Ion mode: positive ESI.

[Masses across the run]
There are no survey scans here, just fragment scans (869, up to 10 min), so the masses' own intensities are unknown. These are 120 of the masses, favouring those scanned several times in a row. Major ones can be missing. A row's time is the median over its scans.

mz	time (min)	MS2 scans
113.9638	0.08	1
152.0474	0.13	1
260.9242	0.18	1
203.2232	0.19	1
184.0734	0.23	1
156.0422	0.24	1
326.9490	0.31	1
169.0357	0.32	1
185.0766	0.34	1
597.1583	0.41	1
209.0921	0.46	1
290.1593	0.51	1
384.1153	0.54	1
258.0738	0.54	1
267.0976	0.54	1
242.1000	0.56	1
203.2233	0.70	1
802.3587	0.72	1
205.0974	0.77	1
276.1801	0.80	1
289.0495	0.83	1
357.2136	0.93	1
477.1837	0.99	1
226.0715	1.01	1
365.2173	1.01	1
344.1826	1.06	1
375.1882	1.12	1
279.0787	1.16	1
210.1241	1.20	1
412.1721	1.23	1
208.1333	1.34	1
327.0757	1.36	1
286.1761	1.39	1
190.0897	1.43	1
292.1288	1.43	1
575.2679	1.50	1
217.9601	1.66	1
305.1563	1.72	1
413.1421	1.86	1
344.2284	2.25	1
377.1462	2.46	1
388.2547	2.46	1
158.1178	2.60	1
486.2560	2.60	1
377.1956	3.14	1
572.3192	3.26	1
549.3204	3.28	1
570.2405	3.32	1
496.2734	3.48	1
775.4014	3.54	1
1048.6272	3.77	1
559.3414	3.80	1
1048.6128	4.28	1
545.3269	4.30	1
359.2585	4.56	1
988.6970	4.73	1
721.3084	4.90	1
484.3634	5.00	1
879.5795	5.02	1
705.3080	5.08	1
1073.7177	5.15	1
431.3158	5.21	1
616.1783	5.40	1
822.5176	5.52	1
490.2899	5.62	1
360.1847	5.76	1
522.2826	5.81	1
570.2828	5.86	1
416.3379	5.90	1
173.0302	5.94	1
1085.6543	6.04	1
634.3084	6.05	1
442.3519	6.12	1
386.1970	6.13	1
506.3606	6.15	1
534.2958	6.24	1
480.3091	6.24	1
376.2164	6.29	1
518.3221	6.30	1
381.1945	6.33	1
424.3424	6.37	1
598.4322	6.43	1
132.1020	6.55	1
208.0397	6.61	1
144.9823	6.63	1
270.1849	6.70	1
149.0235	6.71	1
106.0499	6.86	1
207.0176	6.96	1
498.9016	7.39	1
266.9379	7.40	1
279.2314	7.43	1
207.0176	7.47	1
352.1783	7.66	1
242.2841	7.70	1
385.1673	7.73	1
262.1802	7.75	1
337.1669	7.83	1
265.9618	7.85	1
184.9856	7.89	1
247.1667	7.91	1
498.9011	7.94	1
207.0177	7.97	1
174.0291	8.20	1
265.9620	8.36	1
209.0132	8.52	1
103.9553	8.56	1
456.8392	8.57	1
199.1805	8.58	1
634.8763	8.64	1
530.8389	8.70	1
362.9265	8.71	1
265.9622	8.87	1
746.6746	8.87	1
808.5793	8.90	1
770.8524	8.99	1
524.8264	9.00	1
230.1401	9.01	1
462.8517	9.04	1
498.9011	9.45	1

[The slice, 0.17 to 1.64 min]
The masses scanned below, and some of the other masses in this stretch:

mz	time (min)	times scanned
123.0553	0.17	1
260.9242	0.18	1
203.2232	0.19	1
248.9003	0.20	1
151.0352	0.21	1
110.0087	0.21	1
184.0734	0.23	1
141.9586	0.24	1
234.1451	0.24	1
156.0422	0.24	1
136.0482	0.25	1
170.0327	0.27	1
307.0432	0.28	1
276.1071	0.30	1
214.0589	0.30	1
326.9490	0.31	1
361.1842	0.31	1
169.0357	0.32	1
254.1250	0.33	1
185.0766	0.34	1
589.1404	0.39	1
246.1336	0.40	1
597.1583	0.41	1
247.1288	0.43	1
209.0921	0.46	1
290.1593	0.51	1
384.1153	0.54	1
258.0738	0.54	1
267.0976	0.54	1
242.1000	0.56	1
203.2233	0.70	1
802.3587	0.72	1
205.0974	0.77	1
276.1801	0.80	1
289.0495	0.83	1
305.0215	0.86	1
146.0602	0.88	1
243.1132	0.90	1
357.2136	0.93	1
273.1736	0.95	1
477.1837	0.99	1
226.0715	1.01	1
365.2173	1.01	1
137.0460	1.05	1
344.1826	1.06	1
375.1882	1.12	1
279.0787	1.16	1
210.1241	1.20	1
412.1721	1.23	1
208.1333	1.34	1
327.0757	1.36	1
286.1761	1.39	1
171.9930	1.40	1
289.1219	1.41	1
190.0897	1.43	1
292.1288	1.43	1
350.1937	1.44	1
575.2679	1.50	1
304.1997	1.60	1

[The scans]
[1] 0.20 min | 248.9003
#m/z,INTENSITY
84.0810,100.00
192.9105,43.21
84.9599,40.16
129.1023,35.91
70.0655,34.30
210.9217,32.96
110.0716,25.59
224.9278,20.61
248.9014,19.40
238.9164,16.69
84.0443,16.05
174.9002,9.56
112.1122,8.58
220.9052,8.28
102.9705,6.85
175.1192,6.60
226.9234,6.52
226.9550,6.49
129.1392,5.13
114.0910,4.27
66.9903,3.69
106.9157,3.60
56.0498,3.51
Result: Reads as inorganic or metal-containing ion. A better scan would help confirm this.

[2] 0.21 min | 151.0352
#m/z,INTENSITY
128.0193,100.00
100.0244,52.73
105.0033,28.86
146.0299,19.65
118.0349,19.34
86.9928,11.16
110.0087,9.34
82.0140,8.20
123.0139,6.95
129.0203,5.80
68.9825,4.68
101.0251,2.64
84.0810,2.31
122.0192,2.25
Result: Reads as magnesium adduct ion (MgC5H7N2O2+).

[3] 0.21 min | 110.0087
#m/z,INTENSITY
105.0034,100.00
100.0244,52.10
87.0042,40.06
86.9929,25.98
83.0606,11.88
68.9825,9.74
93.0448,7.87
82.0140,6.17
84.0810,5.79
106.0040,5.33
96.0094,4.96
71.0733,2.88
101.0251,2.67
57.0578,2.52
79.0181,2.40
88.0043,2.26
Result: Reads as magnesium adduct ion (MgC3H4NO2+).

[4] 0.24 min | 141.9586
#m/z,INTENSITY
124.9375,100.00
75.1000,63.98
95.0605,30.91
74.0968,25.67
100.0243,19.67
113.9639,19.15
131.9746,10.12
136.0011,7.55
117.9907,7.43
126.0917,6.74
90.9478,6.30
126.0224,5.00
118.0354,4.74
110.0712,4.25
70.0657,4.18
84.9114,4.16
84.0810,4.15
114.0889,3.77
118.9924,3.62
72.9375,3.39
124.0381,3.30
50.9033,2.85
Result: Losses from the precursor: CO to 113.9639.

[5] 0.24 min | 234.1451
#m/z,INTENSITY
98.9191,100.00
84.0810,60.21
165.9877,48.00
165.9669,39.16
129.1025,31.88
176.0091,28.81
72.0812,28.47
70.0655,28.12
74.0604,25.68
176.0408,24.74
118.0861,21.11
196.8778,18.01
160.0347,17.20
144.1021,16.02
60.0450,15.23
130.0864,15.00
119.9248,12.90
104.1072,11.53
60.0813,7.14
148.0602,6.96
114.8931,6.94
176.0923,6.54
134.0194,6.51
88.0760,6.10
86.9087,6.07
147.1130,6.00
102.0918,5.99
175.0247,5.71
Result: Composition C9H20N3O4+; not identified further. A better scan would help confirm this.

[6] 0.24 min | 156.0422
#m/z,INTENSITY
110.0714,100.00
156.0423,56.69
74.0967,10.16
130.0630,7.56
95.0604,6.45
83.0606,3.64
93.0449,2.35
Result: Reads as inorganic or metal-containing ion. A better scan would help confirm this.

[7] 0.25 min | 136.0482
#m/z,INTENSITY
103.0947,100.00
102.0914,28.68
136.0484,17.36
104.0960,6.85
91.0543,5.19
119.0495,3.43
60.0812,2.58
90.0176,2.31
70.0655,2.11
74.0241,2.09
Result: Tentative composition C4H7N3NaO+. Another ion of the same compound would help confirm this.

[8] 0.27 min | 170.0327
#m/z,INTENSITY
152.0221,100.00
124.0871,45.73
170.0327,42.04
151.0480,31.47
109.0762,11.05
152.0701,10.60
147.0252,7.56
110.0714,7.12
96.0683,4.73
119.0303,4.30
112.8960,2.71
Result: Tentatively Creatine, CN(CC(=O)O)C(=N)N (C4H9N3O2, [M+K]+). Another ion of the same compound would help confirm this.
Peak assignments: m/z 170.0327 precursor; m/z 152.0221 C4H7KN3O+ (H2O lost)

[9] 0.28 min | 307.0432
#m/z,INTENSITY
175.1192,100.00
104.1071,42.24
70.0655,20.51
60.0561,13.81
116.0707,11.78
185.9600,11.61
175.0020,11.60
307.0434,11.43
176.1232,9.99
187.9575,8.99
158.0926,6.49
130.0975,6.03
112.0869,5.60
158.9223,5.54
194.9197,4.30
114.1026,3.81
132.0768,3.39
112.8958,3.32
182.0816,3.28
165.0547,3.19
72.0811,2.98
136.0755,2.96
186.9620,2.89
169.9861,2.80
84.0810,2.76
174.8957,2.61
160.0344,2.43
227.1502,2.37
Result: Losses from the precursor: C5H8O4 to 175.0020. Small ions: 158.0926 C6H12N3O2+, 116.0707 C5H10NO2+, 112.0869 C5H10N3+, 104.1071 C5H14NO+, 70.0655 C4H8N+. Commonly read as 104.1071 (choline), 70.0655 (proline immonium), though other structures fit.

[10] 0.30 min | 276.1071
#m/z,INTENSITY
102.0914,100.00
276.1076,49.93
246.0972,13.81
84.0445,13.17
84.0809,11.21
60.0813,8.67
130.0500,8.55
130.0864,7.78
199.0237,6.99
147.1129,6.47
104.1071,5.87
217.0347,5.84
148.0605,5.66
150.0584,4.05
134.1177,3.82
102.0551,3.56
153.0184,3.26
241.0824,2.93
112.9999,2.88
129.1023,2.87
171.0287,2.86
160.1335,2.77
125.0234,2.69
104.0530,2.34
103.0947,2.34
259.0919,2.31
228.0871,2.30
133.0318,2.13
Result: Candidate ion formulas, none certain: C11H18NO7+ 0.66. Under C11H18NO7+: fragments: 246.0972 C10H16NO6+, 217.0347 C8H9O7+, 199.0237 C8H7O6+, 148.0605 C5H10NO4+, 130.0864 C6H12NO2+, 130.0500 C5H8NO3+, 104.1071 C5H14NO+, 102.0914 C5H12NO+, 84.0809 C5H10N+, 84.0445 C4H6NO+, 60.0813 C3H10N+. Losses from the precursor: CH2O to 246.0972.

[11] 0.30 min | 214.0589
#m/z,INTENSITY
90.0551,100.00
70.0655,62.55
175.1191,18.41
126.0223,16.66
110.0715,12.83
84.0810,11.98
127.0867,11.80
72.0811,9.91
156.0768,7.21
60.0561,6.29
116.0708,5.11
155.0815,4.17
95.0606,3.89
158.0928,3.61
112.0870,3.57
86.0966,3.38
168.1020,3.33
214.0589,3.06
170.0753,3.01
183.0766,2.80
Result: Tentative composition C6H13KN3O3+. A better scan would help confirm this.
Candidates for C6H13N3O3 [M+K]+, with the chance of each: Citrulline, NC(=O)NCCCC(N)C(=O)O, p=0.18; not listed, p=0.82
Peak assignments: m/z 214.0589 precursor; m/z 156.0768 C6H10N3O2+; m/z 127.0867 C6H11N2O+ (H2KNO2 lost); m/z 116.0708 C5H10NO2+ (CH3KN2O lost); m/z 110.0715 C5H8N3+; m/z 90.0551 C3H8NO2+; m/z 84.0810 C5H10N+; m/z 72.0811 C4H10N+; m/z 70.0655 C4H8N+

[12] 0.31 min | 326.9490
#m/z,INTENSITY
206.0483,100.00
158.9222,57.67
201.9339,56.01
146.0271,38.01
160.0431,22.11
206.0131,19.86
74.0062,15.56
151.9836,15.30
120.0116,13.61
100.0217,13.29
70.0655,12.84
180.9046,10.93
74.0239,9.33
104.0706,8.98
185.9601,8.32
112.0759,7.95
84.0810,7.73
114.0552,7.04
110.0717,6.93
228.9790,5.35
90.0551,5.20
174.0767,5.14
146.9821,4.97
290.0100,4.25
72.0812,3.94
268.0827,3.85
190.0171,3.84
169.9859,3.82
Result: Reads as inorganic or metal-containing ion. A better scan would help confirm this.

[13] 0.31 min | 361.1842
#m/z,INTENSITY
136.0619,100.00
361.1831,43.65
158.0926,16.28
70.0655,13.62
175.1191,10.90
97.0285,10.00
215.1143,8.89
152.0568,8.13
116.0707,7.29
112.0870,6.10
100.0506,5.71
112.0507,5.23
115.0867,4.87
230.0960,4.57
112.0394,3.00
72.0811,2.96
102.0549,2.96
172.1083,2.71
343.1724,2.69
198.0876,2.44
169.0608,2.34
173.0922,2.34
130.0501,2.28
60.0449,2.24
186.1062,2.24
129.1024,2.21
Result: Tentative composition C13H25N6O6+.
Peak assignments: m/z 361.1831 precursor; m/z 215.1143 C8H15N4O3+; m/z 175.1191 C6H15N4O2+; m/z 158.0926 C6H12N3O2+; m/z 152.0568 C5H6N5O+; m/z 136.0619 C5H6N5+; m/z 116.0707 C5H10NO2+; m/z 115.0867 C5H11N2O+; m/z 112.0870 C5H10N3+; m/z 112.0507 C4H6N3O+; m/z 100.0506 C3H6N3O+; m/z 97.0285 C5H5O2+; m/z 70.0655 C4H8N+

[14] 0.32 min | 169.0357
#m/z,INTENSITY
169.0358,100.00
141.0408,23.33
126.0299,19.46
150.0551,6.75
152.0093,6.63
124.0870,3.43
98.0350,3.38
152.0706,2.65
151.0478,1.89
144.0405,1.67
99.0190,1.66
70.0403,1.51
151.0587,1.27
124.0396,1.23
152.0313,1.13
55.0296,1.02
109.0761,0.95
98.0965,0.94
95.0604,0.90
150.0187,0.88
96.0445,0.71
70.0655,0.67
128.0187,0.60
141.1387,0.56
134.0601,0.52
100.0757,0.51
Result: Tentatively Uric acid, O=c1[nH]c(=O)c2[nH]c(O)nc2[nH]1 (C5H4N4O3, [M+H]+).
Candidates for C5H4N4O3 [M+H]+, with the chance of each: Uric acid, O=c1[nH]c(=O)c2[nH]c(O)nc2[nH]1, p=0.61; 2,4-dihydro-1H-pyrazolo[4,3-d]pyrimidine-3,5,7-trione, O=c1[nH]c(=O)c2[nH][nH]c(=O)c2[nH]1, p=0.12; 3-hydroxy-7,9-dihydropurine-2,8-dione, O=c1[nH]c2cnc(=O)n(O)c2[nH]1, p=0.04; (2,4,6-trioxo-1,3-diazinan-5-yl)cyanamide, N#CNC1C(=O)NC(=O)NC1=O, p=0.03; not listed, p=0.20
Peak assignments: m/z 169.0358 precursor; m/z 141.0408 C4H5N4O2+ (CO lost); m/z 126.0299 C4H4N3O2+ (HNCO lost); m/z 99.0190 C3H3N2O2+ (C2H2N2O lost); m/z 98.0350 C3H4N3O+ (C2HNO2 lost); m/z 55.0296 C2H3N2+

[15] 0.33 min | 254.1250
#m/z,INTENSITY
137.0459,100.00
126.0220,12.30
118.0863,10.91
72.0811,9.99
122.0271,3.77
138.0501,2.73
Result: Tentative composition C10H16N5O3+.
Peak assignments: m/z 137.0459 C5H5N4O+; m/z 118.0863 C5H12NO2+; m/z 72.0811 C4H10N+

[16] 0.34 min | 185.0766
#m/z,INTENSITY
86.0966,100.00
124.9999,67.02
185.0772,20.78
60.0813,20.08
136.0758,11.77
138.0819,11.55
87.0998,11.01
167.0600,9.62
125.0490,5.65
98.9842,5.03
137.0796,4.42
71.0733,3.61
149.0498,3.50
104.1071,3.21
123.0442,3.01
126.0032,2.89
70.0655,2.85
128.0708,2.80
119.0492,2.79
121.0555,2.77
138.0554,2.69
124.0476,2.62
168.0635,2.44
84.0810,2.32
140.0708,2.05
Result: Composition C5H15NO4P+; not identified further. The selected precursor is its M+1 isotope peak.

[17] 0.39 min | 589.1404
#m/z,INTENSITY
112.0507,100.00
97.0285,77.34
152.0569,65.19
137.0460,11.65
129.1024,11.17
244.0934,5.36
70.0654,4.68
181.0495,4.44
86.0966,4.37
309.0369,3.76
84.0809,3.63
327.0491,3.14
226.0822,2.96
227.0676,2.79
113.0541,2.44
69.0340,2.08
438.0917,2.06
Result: Tentatively Nc1ccn(C2OC(COP(=O)(O)OC3C(CO)OC(n4cnc5c(=O)[nH]c(N)nc54)C3O)C(O)C2O)c(=O)n1 or a related isomer (C19H25N8O12P, [M+H]+). Class: Pyrimidine nucleotides.
Candidates for C19H25N8O12P [M+H]+, with the chance of each: Nc1ccn(C2OC(COP(=O)(O)OC3C(CO)OC(n4cnc5c(=O)[nH]c(N)nc54)C3O)C(O)C2O)c(=O)n1, p=0.16; Nc1ccn(C2OC(CO)C(OP(=O)(O)OCC3OC(n4cnc5c(=O)[nH]c(N)nc54)C(O)C3O)C2O)c(=O)n1, p=0.06; N=c1ccn(C2OC(CO)C(O)C2OP(=O)(O)OCC2OC(n3cnc4c(O)nc(=N)[nH]c43)C(O)C2O)c(O)n1, p=0.03; not listed, p=0.75
Peak assignments: m/z 152.0569 C5H6N5O+; m/z 137.0460 C5H5N4O+; m/z 129.1024 C6H13N2O+; m/z 112.0507 C4H6N3O+; m/z 97.0285 C5H5O2+; m/z 86.0966 C5H12N+; m/z 70.0654 C4H8N+

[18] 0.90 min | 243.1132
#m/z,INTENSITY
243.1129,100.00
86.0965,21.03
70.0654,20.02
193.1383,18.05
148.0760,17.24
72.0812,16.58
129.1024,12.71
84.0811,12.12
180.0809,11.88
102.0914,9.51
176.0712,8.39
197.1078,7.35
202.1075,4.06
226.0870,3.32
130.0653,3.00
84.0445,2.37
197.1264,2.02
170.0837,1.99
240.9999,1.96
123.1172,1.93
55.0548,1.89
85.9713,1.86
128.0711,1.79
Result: Composition C14H15N2O2+; not identified further.
Peak assignments: m/z 243.1129 precursor; m/z 226.0870 C14H12NO2+ (NH3 lost); m/z 197.1078 C13H13N2+ (CH2O2 lost); m/z 180.0809 C13H10N+ (CH5NO2 lost); m/z 176.0712 C10H10NO2+ (C4H5N lost); m/z 148.0760 C9H10NO+ (C5H5NO lost); m/z 130.0653 C9H8N+; m/z 128.0711 C6H10NO2+; m/z 84.0811 C5H10N+; m/z 84.0445 C4H6NO+; m/z 72.0812 C4H10N+; m/z 70.0654 C4H8N+; m/z 55.0548 C4H7+

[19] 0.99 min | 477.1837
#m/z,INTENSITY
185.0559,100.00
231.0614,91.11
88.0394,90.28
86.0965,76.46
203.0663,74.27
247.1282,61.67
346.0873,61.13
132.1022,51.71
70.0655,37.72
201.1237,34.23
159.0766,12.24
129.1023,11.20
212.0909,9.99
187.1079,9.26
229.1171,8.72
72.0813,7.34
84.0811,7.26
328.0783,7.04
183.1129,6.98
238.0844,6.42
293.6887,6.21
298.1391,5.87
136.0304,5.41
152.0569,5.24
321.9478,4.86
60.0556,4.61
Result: Candidate ion formulas, none certain: C18H29N4O11+ 0.16. Small ions: 159.0766 C6H11N2O3+, 132.1022 C6H14NO2+, 129.1023 C6H13N2O+, 88.0394 C3H6NO2+, 86.0965 C5H12N+, 84.0811 C5H10N+, 72.0813 C4H10N+, 70.0655 C4H8N+. Commonly read as 86.0965 (leucine or isoleucine immonium), 70.0655 (proline immonium), though other structures fit.

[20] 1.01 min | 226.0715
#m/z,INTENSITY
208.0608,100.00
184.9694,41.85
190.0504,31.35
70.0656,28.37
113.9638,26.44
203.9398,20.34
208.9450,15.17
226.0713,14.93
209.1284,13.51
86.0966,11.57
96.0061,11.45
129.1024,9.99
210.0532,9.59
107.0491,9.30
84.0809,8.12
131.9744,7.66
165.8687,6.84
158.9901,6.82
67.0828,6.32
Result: Tentative composition C10H12NO5+.
Peak assignments: m/z 226.0713 precursor; m/z 208.0608 C10H10NO4+ (H2O lost); m/z 190.0504 C10H8NO3+ (2 H2O lost); m/z 107.0491 C7H7O+; m/z 70.0656 C4H8N+

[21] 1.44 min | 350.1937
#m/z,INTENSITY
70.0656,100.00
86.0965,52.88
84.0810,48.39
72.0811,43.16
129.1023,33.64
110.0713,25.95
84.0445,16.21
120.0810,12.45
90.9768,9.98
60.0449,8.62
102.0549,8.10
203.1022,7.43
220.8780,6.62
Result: Small ions: 129.1023 C6H13N2O+, 120.0810 C8H10N+, 110.0713 C5H8N3+, 102.0549 C4H8NO2+, 86.0965 C5H12N+, 84.0810 C5H10N+, 84.0445 C4H6NO+, 72.0811 C4H10N+, 70.0656 C4H8N+, 60.0449 C2H6NO+. Commonly read as 110.0713 (histidine immonium), 86.0965 (leucine or isoleucine immonium), 84.0810 (lysine or pipecolate immonium), though other structures fit.

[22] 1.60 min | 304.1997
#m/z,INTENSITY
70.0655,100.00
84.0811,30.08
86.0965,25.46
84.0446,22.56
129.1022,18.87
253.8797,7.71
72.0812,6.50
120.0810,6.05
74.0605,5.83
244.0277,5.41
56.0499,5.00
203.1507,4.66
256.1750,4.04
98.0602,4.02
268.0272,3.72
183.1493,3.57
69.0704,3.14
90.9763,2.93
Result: Small ions: 129.1022 C6H13N2O+, 120.0810 C8H10N+, 86.0965 C5H12N+, 84.0811 C5H10N+, 84.0446 C4H6NO+, 74.0605 C3H8NO+, 72.0812 C4H10N+, 70.0655 C4H8N+. Commonly read as 86.0965 (leucine or isoleucine immonium), 84.0811 (lysine or pipecolate immonium), 84.0446 (glutamate or glutamine fragment), though other structures fit.

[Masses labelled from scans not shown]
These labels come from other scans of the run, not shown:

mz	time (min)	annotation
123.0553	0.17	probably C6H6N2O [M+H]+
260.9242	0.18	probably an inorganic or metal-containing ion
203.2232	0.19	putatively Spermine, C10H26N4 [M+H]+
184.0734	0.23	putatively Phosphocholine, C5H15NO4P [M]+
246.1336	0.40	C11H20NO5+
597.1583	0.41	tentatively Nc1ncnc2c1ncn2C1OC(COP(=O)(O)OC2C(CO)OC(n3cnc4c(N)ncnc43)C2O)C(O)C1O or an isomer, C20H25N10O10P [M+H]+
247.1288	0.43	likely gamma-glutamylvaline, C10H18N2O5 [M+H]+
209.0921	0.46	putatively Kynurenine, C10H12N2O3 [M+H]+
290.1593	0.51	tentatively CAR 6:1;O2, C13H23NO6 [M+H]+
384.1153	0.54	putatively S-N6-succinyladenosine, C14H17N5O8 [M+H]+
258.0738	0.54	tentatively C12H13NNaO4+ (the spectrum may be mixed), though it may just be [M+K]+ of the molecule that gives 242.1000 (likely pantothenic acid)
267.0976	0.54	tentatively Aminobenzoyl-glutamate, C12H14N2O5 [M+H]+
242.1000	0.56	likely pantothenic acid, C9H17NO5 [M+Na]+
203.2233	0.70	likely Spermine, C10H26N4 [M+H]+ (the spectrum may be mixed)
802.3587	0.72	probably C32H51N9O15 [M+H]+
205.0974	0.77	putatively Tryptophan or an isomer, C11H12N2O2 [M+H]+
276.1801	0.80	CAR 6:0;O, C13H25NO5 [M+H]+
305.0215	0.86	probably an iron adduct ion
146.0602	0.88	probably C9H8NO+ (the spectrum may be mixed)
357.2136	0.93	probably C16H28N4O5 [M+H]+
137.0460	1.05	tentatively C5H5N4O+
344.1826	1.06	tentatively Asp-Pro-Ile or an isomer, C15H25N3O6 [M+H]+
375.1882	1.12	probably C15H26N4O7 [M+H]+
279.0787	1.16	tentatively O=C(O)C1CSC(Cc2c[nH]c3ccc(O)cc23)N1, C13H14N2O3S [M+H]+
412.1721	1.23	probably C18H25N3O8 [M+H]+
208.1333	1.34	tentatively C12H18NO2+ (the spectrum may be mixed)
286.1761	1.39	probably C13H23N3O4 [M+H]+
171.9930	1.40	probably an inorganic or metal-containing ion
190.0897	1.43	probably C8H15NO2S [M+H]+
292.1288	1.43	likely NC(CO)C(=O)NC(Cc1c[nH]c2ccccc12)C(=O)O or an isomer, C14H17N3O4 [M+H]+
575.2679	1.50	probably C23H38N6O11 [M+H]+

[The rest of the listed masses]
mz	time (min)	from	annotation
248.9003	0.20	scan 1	probably an inorganic or metal-containing ion
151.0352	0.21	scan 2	probably a magnesium adduct ion
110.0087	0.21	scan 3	probably a magnesium adduct ion
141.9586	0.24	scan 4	unknown
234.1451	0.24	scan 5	probably C9H20N3O4+
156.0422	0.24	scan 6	probably an inorganic or metal-containing ion
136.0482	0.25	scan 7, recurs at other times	tentatively C4H7N3NaO+ (perhaps background, or a peak's tail)
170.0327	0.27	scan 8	tentatively Creatine, C4H9N3O2 [M+K]+
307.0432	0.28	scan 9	unknown
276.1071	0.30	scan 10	unknown
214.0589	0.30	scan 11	tentatively C6H13KN3O3+
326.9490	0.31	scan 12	probably an inorganic or metal-containing ion
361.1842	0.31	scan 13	tentatively C13H25N6O6+
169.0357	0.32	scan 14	tentatively Uric acid, C5H4N4O3 [M+H]+
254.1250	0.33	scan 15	tentatively C10H16N5O3+
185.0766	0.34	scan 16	perhaps an isotope peak of C5H15NO4P+
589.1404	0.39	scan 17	tentatively Nc1ccn(C2OC(COP(=O)(O)OC3C(CO)OC(n4cnc5c(=O)[nH]c(N)nc54)C3O)C(O)C2O)c(=O)n1 or an isomer, C19H25N8O12P [M+H]+
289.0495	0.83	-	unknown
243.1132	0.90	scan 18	C14H15N2O2+
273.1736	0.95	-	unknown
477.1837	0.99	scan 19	unknown
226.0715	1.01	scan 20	tentatively C10H12NO5+
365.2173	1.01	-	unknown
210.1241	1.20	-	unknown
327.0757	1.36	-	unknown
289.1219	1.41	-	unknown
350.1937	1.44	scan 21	unknown
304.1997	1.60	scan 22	unknown